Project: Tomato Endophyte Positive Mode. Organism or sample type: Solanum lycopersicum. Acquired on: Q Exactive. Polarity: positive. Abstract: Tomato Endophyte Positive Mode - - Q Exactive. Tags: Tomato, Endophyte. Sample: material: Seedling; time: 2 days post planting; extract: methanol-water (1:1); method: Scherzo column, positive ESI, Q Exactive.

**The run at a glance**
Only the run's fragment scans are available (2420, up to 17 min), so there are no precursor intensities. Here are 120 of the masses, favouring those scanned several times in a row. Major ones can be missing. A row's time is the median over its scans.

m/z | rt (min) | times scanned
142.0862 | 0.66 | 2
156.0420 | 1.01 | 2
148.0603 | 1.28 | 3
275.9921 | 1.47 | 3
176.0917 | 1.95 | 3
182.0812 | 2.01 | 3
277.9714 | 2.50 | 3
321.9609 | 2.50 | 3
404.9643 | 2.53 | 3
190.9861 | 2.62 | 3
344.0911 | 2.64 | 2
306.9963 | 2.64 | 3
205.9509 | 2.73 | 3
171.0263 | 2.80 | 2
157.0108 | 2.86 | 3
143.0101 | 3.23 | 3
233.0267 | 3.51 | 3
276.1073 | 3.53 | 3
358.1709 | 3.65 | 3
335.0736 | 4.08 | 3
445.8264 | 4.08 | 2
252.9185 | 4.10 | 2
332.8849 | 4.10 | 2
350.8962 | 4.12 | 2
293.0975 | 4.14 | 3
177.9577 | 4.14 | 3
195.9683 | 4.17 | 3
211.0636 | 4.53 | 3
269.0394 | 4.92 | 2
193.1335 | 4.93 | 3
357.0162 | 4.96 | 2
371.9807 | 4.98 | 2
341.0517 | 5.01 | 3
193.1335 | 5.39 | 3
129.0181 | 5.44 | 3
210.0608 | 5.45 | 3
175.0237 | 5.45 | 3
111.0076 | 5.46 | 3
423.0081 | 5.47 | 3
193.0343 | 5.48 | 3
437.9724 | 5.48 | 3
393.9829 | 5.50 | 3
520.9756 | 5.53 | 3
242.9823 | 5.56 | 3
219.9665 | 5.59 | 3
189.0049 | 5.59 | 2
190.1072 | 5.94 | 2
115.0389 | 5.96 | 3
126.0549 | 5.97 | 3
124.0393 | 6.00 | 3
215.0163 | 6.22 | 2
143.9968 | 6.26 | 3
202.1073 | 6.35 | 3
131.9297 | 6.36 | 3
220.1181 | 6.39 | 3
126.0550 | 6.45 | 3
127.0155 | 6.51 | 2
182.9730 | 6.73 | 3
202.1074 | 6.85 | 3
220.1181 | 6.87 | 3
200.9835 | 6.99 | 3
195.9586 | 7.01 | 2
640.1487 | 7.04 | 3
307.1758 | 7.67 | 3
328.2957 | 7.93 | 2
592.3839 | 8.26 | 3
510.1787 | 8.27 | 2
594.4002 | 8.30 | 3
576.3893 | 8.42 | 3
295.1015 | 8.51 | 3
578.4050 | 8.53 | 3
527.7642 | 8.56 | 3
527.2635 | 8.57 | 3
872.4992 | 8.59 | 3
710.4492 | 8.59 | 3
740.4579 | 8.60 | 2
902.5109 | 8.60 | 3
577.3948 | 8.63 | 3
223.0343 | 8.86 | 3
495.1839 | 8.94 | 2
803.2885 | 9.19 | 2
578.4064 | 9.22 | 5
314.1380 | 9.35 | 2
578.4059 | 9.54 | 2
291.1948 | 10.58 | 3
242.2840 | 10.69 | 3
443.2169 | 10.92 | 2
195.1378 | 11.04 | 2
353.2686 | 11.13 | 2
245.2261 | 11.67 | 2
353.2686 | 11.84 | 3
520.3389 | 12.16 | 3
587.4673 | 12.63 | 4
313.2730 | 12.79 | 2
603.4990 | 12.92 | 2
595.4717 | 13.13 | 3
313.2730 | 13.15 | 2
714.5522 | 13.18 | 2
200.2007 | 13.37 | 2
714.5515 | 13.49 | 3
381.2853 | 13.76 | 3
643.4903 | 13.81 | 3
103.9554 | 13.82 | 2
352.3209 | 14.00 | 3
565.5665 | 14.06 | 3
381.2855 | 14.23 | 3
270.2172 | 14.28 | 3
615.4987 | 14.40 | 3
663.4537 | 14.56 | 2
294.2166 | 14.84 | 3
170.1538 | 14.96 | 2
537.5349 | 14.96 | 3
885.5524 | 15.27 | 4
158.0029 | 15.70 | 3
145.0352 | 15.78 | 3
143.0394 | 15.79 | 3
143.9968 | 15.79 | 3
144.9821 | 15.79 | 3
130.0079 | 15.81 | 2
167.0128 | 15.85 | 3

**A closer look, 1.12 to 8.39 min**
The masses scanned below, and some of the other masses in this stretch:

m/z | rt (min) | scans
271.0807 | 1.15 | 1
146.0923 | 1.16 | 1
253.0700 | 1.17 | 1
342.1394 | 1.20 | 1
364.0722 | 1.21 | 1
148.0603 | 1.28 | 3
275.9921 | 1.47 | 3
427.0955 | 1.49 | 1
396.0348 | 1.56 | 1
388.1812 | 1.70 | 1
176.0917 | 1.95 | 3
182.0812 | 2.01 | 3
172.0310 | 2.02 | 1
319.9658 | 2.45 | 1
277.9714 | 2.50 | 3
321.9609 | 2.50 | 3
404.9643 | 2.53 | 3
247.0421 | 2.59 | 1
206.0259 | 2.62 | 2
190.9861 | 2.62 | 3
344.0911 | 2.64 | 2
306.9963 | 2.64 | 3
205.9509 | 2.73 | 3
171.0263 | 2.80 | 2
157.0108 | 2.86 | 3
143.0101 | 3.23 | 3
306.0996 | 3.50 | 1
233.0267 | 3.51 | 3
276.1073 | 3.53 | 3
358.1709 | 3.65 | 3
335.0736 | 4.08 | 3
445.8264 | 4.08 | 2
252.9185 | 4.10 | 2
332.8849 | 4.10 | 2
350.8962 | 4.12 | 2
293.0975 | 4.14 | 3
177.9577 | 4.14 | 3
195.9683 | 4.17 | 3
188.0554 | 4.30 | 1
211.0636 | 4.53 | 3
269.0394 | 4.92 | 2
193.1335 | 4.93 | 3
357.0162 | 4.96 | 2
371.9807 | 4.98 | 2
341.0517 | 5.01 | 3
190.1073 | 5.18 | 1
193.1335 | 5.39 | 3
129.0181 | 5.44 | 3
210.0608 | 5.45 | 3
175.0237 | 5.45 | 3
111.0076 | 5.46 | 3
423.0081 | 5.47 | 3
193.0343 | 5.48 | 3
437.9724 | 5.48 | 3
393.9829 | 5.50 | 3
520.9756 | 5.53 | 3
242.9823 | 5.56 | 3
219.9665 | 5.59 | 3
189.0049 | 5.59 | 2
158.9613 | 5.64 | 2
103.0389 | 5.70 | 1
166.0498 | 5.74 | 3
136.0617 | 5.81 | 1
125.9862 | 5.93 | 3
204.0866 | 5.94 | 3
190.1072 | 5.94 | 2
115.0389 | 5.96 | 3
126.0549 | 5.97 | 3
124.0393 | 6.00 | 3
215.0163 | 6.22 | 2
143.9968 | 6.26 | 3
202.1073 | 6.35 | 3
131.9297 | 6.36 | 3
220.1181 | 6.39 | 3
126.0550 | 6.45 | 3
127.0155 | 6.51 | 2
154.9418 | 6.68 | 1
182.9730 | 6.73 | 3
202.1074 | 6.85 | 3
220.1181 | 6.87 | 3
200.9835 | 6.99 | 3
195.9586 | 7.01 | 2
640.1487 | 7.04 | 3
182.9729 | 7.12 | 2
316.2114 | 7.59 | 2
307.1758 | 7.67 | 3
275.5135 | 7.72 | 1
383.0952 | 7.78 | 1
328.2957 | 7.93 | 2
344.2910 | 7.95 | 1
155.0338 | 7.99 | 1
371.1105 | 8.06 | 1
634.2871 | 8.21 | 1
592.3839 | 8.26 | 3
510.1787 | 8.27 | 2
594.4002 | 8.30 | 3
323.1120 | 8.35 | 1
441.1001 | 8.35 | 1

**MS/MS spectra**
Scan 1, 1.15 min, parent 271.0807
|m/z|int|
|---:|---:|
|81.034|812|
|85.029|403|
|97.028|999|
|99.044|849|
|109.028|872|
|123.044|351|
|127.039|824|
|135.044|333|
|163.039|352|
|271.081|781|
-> Composition C12H15O7+; not identified further.
Peaks: m/z 271.081 precursor; m/z 163.039 C9H7O3+ loss of C3H8O4; m/z 135.044 C8H7O2+ loss of C4H8O5; m/z 127.039 C6H7O3+ loss of C6H8O4; m/z 123.044 C7H7O2+ loss of C5H8O5; m/z 109.028 C6H5O2+ loss of C6H10O5; m/z 99.044 C5H7O2+ loss of C7H8O5; m/z 97.028 C5H5O2+ loss of C7H10O5; m/z 85.029 C4H5O2+ loss of C8H10O5; m/z 81.034 C5H5O+ loss of C7H10O6

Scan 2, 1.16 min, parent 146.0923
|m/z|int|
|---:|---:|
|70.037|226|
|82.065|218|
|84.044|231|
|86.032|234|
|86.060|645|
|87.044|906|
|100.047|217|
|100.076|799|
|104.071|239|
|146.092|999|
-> Ion C5H12N3O2+, likely [M+H]+ of C5H11N3O2; structure open.
Candidates for C5H11N3O2 [M+H]+, with the chance of each: 4-guanidinobutanoic acid, NC(N)=NCCCC(=O)O (0.12); something else (0.88)
Peaks: m/z 146.092 precursor; m/z 104.071 C4H10NO2+ loss of CH2N2; m/z 87.044 C4H7O2+ loss of CH5N3; m/z 86.060 C4H8NO+ loss of CH4N2O; m/z 84.044 C4H6NO+ loss of CH6N2O

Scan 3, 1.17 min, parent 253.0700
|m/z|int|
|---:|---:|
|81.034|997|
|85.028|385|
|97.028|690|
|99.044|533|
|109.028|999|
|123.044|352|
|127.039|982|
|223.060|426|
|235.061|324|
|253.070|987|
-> Composition C12H13O6+; not identified further.
Peaks: m/z 253.070 precursor; m/z 235.061 C12H11O5+ loss of H2O; m/z 223.060 C11H11O5+ loss of CH2O; m/z 127.039 C6H7O3+ loss of C6H6O3; m/z 123.044 C7H7O2+ loss of C5H6O4; m/z 109.028 C6H5O2+ loss of C6H8O4; m/z 99.044 C5H7O2+ loss of C7H6O4; m/z 97.028 C5H5O2+ loss of C7H8O4; m/z 85.028 C4H5O2+ loss of C8H8O4; m/z 81.034 C5H5O+ loss of C7H8O5

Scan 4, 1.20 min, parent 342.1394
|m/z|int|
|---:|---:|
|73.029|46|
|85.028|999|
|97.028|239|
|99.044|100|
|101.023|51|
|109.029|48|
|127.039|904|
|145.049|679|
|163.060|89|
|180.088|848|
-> Composition C12H24NO10+; not identified further.
Peaks: m/z 163.060 C6H11O5+ loss of C6H13NO5; m/z 145.049 C6H9O4+ loss of C6H15NO6; m/z 127.039 C6H7O3+; m/z 109.029 C6H5O2+; m/z 101.023 C4H5O3+; m/z 99.044 C5H7O2+; m/z 97.028 C5H5O2+; m/z 85.028 C4H5O2+; m/z 73.029 C3H5O2+

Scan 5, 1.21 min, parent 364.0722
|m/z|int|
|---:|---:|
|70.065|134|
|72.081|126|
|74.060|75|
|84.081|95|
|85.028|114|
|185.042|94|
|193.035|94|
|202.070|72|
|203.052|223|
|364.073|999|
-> By mass alone: 85.028 C4H5O2+, 84.081 C5H10N+, 74.060 C3H8NO+, 72.081 C4H10N+, 70.065 C4H8N+. Often a marker: 84.081 (lysine or pipecolate immonium), 70.065 (proline immonium); isomers are possible.

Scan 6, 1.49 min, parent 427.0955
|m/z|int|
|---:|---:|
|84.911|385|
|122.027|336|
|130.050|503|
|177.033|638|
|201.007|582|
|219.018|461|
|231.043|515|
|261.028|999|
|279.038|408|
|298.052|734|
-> Reads as metal adduct ion.

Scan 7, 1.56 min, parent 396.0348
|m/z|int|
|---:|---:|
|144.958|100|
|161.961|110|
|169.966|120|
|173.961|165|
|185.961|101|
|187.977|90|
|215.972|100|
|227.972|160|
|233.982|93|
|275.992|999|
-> Reads as inorganic or metal-containing ion.

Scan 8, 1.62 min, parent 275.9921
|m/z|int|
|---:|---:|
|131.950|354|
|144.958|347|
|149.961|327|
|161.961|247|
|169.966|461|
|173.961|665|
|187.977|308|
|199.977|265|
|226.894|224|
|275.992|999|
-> Reads as inorganic or metal-containing ion.

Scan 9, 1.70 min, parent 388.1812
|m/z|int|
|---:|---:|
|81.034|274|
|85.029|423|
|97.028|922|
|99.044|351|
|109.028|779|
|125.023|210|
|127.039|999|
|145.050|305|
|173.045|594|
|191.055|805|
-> Ion C14H30NO11+, likely [M+NH4]+ of C14H26O11; structure open.
Peaks: m/z 191.055 C7H11O6+; m/z 173.045 C7H9O5+; m/z 145.050 C6H9O4+; m/z 127.039 C6H7O3+; m/z 125.023 C6H5O3+; m/z 109.028 C6H5O2+; m/z 99.044 C5H7O2+; m/z 97.028 C5H5O2+; m/z 85.029 C4H5O2+; m/z 81.034 C5H5O+

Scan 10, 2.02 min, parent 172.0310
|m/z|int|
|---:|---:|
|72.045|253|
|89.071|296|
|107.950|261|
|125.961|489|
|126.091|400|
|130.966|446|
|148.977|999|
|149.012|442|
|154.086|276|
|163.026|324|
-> Unassigned.

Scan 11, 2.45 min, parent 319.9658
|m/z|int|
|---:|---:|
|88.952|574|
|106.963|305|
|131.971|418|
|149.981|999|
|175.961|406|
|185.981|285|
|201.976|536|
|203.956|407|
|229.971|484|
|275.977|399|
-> Reads as inorganic or metal-containing ion.

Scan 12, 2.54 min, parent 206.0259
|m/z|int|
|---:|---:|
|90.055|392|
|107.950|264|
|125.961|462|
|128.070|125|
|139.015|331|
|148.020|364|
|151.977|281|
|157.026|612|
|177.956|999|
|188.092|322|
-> No confident match or formula.

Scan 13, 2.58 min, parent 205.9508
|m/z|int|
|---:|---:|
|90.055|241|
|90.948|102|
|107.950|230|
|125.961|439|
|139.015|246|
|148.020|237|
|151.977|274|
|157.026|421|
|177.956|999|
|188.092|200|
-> Likely iron adduct ion: FeC4H6O6+. A better scan would help confirm this.

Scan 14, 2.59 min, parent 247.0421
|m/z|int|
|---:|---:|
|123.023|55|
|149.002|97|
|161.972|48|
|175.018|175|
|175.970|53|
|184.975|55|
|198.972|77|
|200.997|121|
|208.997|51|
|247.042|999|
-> Likely calcium adduct ion: CaC7H15N2O3S+.

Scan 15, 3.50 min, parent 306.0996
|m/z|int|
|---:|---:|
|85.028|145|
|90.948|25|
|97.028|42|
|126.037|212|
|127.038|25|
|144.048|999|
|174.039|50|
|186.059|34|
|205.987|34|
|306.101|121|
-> Ion C12H20NO6S+, likely [M+H]+ of C12H19NO6S; structure open.
Candidates for C12H19NO6S [M+H]+, with the chance of each: Cc1ncsc1CCOC1OC(CO)C(O)C(O)C1O (in silico) (0.21); Cc1csc(CCOC2OC(CO)C(O)C(O)C2O)n1 (0.03); something else (0.76)
Peaks: m/z 306.101 precursor; m/z 174.039 C6H8NO5+ loss of C6H12OS; m/z 144.048 C6H10NOS+ loss of C6H10O5; m/z 126.037 C6H8NS+ loss of C6H12O6; m/z 97.028 C5H5O2+; m/z 85.028 C4H5O2+

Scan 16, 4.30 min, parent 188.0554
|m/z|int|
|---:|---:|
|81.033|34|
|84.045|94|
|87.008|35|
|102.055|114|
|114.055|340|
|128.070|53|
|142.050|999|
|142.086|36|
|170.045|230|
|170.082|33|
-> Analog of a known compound (O=C(O)CCCC(C(=O)O)N1CC(O)CC1C(=O)O); mass difference -88.0524, -C4H8O2. Likely C7H9NO5, observed as [M+H]+. Treat the relationship as a lead only.
Peaks: m/z 170.045 C7H8NO4+ loss of H2O; m/z 142.050 C6H8NO3+ loss of CH2O2; m/z 114.055 C5H8NO2+ loss of C2H2O3

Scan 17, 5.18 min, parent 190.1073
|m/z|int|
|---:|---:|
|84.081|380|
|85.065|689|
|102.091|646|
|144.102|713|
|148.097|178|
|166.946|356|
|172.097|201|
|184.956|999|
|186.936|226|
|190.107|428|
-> Composition C8H16NO4+; not identified further.
Peaks: m/z 190.107 precursor; m/z 172.097 C8H14NO3+ loss of H2O; m/z 148.097 C6H14NO3+ loss of C2H2O; m/z 144.102 C7H14NO2+ loss of CH2O2; m/z 102.091 C5H12NO+ loss of C3H4O3; m/z 85.065 C5H9O+ loss of C3H7NO3; m/z 84.081 C5H10N+ loss of C3H6O4

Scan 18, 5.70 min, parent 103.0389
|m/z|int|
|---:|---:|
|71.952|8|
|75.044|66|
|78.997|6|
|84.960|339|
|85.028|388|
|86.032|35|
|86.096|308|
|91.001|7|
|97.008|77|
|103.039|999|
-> Losses from the precursor: H2O to 85.028, CO to 75.044. By mass alone: 85.028 C4H5O2+, 75.044 C3H7O2+.

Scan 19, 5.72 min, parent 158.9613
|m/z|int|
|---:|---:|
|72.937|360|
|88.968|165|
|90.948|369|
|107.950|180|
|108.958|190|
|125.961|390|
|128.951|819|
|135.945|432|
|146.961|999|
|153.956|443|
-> Reads as salt cluster ion.

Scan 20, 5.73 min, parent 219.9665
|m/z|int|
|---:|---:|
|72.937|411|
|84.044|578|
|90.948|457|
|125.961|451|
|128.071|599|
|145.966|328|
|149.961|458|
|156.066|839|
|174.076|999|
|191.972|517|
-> Likely iron adduct ion: FeC5H8O6+.

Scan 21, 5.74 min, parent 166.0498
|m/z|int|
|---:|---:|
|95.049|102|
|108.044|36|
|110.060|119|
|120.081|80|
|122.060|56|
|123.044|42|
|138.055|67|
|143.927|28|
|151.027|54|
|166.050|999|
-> Ion C8H8NO3+, likely [M+H]+ of C8H7NO3; structure open.
Candidates for C8H7NO3 [M+H]+, with the chance of each: Coixol, COc1ccc2nc(O)oc2c1 (0.45); 5-methoxy-3H-1,3-benzoxazol-2-one, COc1ccc2oc(=O)[nH]c2c1 (0.11); something else (0.44)
Peaks: m/z 166.050 precursor; m/z 151.027 C7H5NO3+•; m/z 138.055 C7H8NO2+ loss of CO; m/z 123.044 C7H7O2+ loss of HNCO; m/z 122.060 C7H8NO+ loss of CO2; m/z 110.060 C6H8NO+ loss of C2O2; m/z 108.044 C6H6NO+ loss of C2H2O2; m/z 95.049 C6H7O+ loss of C2HNO2

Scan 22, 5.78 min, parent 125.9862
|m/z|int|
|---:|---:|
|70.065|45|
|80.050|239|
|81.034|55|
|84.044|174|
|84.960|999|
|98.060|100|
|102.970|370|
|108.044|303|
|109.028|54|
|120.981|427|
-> Likely calcium adduct ion: CaC3H4NO2+.

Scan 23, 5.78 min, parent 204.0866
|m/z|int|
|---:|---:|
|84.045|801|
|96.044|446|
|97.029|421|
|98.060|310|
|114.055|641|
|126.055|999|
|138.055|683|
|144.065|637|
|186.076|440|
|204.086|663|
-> [M+H-H2O]+ of C8H15NO6; probably N-acetylglucosamine, CC(=O)NC1C(O)OC(CO)C(O)C1O or a near isomer.
Candidates, with the chance of each: N-acetylglucosamine, CC(=O)NC1C(O)OC(CO)C(O)C1O as [M+H-H2O]+ (0.37); N-Acetyl-D-Mannosamine, CC(=O)NC(C=O)C(O)C(O)C(O)CO as [M+H-H2O]+ (0.08); CC1=NC2C(O1)OC(CO)C(O)C2O as [M+H]+ (0.05); CC(=O)NC1C(O)C(O)OC(CO)C1O as [M+H-H2O]+ (0.03); something else (0.47)
Peaks: m/z 204.086 precursor; m/z 186.076 C8H12NO4+ loss of H2O; m/z 144.065 C6H10NO3+ loss of C2H4O2; m/z 138.055 C7H8NO2+; m/z 126.055 C6H8NO2+ loss of C2H6O3; m/z 114.055 C5H8NO2+ loss of C3H6O3; m/z 98.060 C5H8NO+ loss of C3H6O4; m/z 97.029 C5H5O2+ loss of C3H9NO3; m/z 96.044 C5H6NO+ loss of C3H8O4; m/z 84.045 C4H6NO+ loss of C4H8O4

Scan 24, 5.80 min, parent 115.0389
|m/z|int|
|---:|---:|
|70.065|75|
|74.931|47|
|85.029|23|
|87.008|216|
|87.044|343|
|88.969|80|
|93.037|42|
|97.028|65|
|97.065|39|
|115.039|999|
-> Losses from the precursor: H2O to 97.028, CO to 87.044, C2H4 to 87.008. By mass alone: 97.028 C5H5O2+, 87.044 C4H7O2+, 87.008 C3H3O3+, 85.029 C4H5O2+.

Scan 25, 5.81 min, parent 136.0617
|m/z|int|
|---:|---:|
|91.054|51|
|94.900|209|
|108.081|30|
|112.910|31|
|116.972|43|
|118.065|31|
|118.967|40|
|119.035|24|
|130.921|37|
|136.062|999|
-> Composition C5H6N5+; not identified further.

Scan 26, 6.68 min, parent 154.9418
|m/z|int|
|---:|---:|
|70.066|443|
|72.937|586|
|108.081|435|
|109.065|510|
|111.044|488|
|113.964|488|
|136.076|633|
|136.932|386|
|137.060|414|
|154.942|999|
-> Losses from the precursor: H2O to 136.932.

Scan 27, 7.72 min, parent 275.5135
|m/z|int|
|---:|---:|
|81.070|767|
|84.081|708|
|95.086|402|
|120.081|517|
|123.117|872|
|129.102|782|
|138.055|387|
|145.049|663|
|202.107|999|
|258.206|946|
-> No confident match or formula.

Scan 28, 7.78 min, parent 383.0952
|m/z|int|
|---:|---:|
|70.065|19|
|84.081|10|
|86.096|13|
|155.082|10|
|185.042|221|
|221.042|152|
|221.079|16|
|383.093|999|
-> Ion C15H20NaO10+, likely [M+Na]+ of C15H20O10; structure open.
Candidates for C15H20O10 [M+Na]+, with the chance of each: Benzoic acid + 1O, 2MeO, O-Hex, COc1cc(C(=O)OC2OC(CO)C(O)C(O)C2O)cc(OC)c1O (0.07); Glucosyringic acid, COc1cc(C(=O)O)cc(OC)c1OC1OC(CO)C(O)C(O)C1O (0.07); something else (0.86)
Peaks: m/z 383.093 precursor; m/z 221.079 C10H14NaO4+ loss of C5H6O6; m/z 221.042 C9H10NaO5+ loss of C6H10O5; m/z 185.042 C6H10NaO5+ loss of C9H10O5

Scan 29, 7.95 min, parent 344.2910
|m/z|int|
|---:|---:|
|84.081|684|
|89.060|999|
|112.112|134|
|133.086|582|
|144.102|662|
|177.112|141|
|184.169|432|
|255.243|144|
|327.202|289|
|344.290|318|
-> Ion formula probably C18H38N3O3+.
Peaks: m/z 344.290 precursor; m/z 255.243 C15H31N2O+ loss of C3H7NO2; m/z 184.169 C11H22NO+ loss of C7H16N2O2; m/z 144.102 C7H14NO2+; m/z 112.112 C7H14N+; m/z 84.081 C5H10N+

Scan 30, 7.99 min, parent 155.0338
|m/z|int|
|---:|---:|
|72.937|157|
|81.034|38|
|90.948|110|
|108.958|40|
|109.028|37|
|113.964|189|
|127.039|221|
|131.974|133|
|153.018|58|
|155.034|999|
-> Ion formula probably C7H7O4+. This spectrum alone may not be enough to confirm it.

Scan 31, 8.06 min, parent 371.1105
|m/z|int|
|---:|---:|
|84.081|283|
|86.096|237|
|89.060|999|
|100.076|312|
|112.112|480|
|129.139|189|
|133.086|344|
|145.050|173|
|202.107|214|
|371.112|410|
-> By mass alone: 133.086 C6H13O3+, 129.139 C7H17N2+, 112.112 C7H14N+, 100.076 C5H10NO+, 89.060 C4H9O2+, 86.096 C5H12N+, 84.081 C5H10N+. Often a marker: 133.086 (polyethylene glycol unit), 89.060 (polyethylene glycol unit), 86.096 (leucine or isoleucine immonium); isomers are possible.

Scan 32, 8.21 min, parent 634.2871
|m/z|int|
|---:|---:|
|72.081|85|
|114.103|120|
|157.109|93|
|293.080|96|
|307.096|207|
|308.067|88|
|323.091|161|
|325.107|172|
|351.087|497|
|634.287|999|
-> Ion formula probably C33H40N5O8+.
Peaks: m/z 634.287 precursor; m/z 351.087 C20H15O6+; m/z 308.067 C16H10N3O4+; m/z 307.096 C19H15O4+; m/z 157.109 C6H13N4O+; m/z 114.103 C5H12N3+; m/z 72.081 C4H10N+

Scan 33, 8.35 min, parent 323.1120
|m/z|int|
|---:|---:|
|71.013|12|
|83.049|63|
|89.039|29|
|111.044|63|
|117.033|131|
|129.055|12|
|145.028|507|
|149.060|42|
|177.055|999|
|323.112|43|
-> Composition C16H19O7+; not identified further.
Peaks: m/z 323.112 precursor; m/z 177.055 C10H9O3+ loss of C6H10O4; m/z 149.060 C9H9O2+ loss of C7H10O5; m/z 145.028 C9H5O2+ loss of C7H14O5; m/z 117.033 C8H5O+; m/z 111.044 C6H7O2+; m/z 83.049 C5H7O+

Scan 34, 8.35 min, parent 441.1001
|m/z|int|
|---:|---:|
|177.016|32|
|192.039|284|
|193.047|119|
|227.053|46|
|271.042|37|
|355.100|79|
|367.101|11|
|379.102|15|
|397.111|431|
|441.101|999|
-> Ion C17H22NaO12+, likely [M+Na]+ of C17H22O12; structure open. Class: Organooxygen compounds.
Candidates for C17H22O12 [M+Na]+, with the chance of each: COc1cc(O)cc(OC)c1OC1OC(COC(=O)CC(=O)O)C(O)C(O)C1O (in silico) (0.13); COc1cc(OC2OC(COC(=O)CC(=O)O)C(O)C(O)C2O)cc(OC)c1O (in silico) (0.11); something else (0.76)
Peaks: m/z 441.101 precursor; m/z 397.111 C16H22NaO10+ loss of CO2; m/z 355.100 C14H20NaO9+ loss of C3H2O3; m/z 271.042 C9H12NaO8+ loss of C8H10O4; m/z 227.053 C8H12NaO6+; m/z 193.047 C8H10NaO4+; m/z 192.039 C8H9NaO4+•; m/z 177.016 C7H6NaO4+

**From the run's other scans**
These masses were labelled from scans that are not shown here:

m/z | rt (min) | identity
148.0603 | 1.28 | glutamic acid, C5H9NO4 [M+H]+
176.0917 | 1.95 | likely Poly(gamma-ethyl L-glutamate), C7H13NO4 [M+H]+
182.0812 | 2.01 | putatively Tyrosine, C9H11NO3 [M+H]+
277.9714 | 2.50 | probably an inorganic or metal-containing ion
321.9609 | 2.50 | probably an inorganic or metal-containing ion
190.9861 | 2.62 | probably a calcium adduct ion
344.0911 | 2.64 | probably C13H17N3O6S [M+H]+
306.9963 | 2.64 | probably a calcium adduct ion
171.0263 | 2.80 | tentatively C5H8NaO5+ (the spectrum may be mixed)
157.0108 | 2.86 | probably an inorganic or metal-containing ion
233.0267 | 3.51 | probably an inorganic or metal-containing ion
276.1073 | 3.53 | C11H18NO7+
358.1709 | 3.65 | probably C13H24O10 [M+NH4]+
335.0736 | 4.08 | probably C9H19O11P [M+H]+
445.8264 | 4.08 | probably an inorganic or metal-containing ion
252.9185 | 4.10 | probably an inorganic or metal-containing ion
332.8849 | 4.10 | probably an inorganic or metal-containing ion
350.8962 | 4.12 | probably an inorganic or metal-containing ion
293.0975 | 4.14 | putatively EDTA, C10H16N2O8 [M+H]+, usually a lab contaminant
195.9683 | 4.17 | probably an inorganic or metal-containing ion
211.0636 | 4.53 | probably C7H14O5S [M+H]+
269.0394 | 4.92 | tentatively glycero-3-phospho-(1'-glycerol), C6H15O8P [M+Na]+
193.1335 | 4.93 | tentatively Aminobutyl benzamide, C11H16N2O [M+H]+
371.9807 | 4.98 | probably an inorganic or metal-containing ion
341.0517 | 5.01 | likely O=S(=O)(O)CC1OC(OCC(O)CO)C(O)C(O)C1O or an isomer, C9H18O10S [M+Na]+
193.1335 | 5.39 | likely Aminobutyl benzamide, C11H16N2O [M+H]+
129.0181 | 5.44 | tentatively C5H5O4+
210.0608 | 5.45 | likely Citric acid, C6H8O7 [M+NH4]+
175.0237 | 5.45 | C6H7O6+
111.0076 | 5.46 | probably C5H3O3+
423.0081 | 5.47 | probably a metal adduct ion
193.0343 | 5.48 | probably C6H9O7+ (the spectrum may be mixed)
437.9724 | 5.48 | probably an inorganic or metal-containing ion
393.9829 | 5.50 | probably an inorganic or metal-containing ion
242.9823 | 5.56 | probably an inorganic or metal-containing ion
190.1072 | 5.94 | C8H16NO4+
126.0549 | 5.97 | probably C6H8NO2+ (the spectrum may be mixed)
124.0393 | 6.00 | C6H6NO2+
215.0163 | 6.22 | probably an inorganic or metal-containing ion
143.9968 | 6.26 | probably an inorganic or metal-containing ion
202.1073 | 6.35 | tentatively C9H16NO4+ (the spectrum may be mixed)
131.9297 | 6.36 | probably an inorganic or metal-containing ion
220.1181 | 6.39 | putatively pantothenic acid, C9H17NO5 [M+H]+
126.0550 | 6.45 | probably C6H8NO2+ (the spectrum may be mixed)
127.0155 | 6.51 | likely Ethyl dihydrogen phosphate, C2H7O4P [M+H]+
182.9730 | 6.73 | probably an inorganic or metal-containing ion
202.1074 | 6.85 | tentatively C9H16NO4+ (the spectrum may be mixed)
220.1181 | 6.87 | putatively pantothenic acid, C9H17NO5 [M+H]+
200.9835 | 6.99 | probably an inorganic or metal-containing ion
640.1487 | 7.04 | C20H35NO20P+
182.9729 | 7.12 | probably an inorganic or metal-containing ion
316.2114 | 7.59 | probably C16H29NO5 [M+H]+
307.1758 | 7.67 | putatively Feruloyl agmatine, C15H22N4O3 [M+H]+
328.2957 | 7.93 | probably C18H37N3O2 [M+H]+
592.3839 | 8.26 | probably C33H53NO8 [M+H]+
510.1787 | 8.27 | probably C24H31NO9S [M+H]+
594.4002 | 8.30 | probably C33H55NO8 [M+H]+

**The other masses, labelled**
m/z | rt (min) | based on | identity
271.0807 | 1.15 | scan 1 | C12H15O7+
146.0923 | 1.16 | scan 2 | probably C5H11N3O2 [M+H]+
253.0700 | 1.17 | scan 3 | C12H13O6+
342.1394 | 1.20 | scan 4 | C12H24NO10+
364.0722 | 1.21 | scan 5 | unknown
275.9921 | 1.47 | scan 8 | probably an inorganic or metal-containing ion
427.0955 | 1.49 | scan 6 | probably a metal adduct ion
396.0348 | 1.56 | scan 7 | probably an inorganic or metal-containing ion
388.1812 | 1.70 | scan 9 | probably C14H26O11 [M+NH4]+
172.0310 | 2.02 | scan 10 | unknown
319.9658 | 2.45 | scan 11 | probably an inorganic or metal-containing ion
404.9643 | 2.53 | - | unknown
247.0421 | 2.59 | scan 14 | probably a calcium adduct ion
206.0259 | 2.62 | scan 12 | unknown
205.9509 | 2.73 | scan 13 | probably an iron adduct ion
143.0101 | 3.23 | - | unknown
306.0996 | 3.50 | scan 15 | probably C12H19NO6S [M+H]+
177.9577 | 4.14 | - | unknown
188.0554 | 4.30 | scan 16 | probably C7H9NO5 [M+H]+
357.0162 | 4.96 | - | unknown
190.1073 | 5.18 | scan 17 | C8H16NO4+
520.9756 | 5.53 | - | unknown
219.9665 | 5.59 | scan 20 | probably an iron adduct ion
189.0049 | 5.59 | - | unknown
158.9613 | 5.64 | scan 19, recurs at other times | probably a salt cluster ion (perhaps background, or a peak's tail)
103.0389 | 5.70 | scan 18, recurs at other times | unknown (perhaps background, or a peak's tail)
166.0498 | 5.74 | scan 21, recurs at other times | probably C8H7NO3 [M+H]+ (perhaps background, or a peak's tail)
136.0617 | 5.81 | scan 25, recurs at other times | probably C5H6N5+ (perhaps background, or a peak's tail)
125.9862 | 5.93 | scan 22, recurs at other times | probably a calcium adduct ion (perhaps background, or a peak's tail)
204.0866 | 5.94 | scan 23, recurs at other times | likely N-acetylglucosamine or an isomer, C8H15NO6 [M+H-H2O]+ (perhaps background, or a peak's tail)
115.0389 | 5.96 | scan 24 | unknown
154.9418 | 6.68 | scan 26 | unknown
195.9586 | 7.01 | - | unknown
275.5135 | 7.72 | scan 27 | unknown
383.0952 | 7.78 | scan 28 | probably C15H20O10 [M+Na]+
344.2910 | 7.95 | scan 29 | tentatively C18H38N3O3+
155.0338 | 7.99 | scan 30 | tentatively C7H7O4+
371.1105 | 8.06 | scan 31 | unknown
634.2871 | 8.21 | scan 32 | tentatively C33H40N5O8+
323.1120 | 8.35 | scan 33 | C16H19O7+
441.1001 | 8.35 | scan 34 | probably C17H22O12 [M+Na]+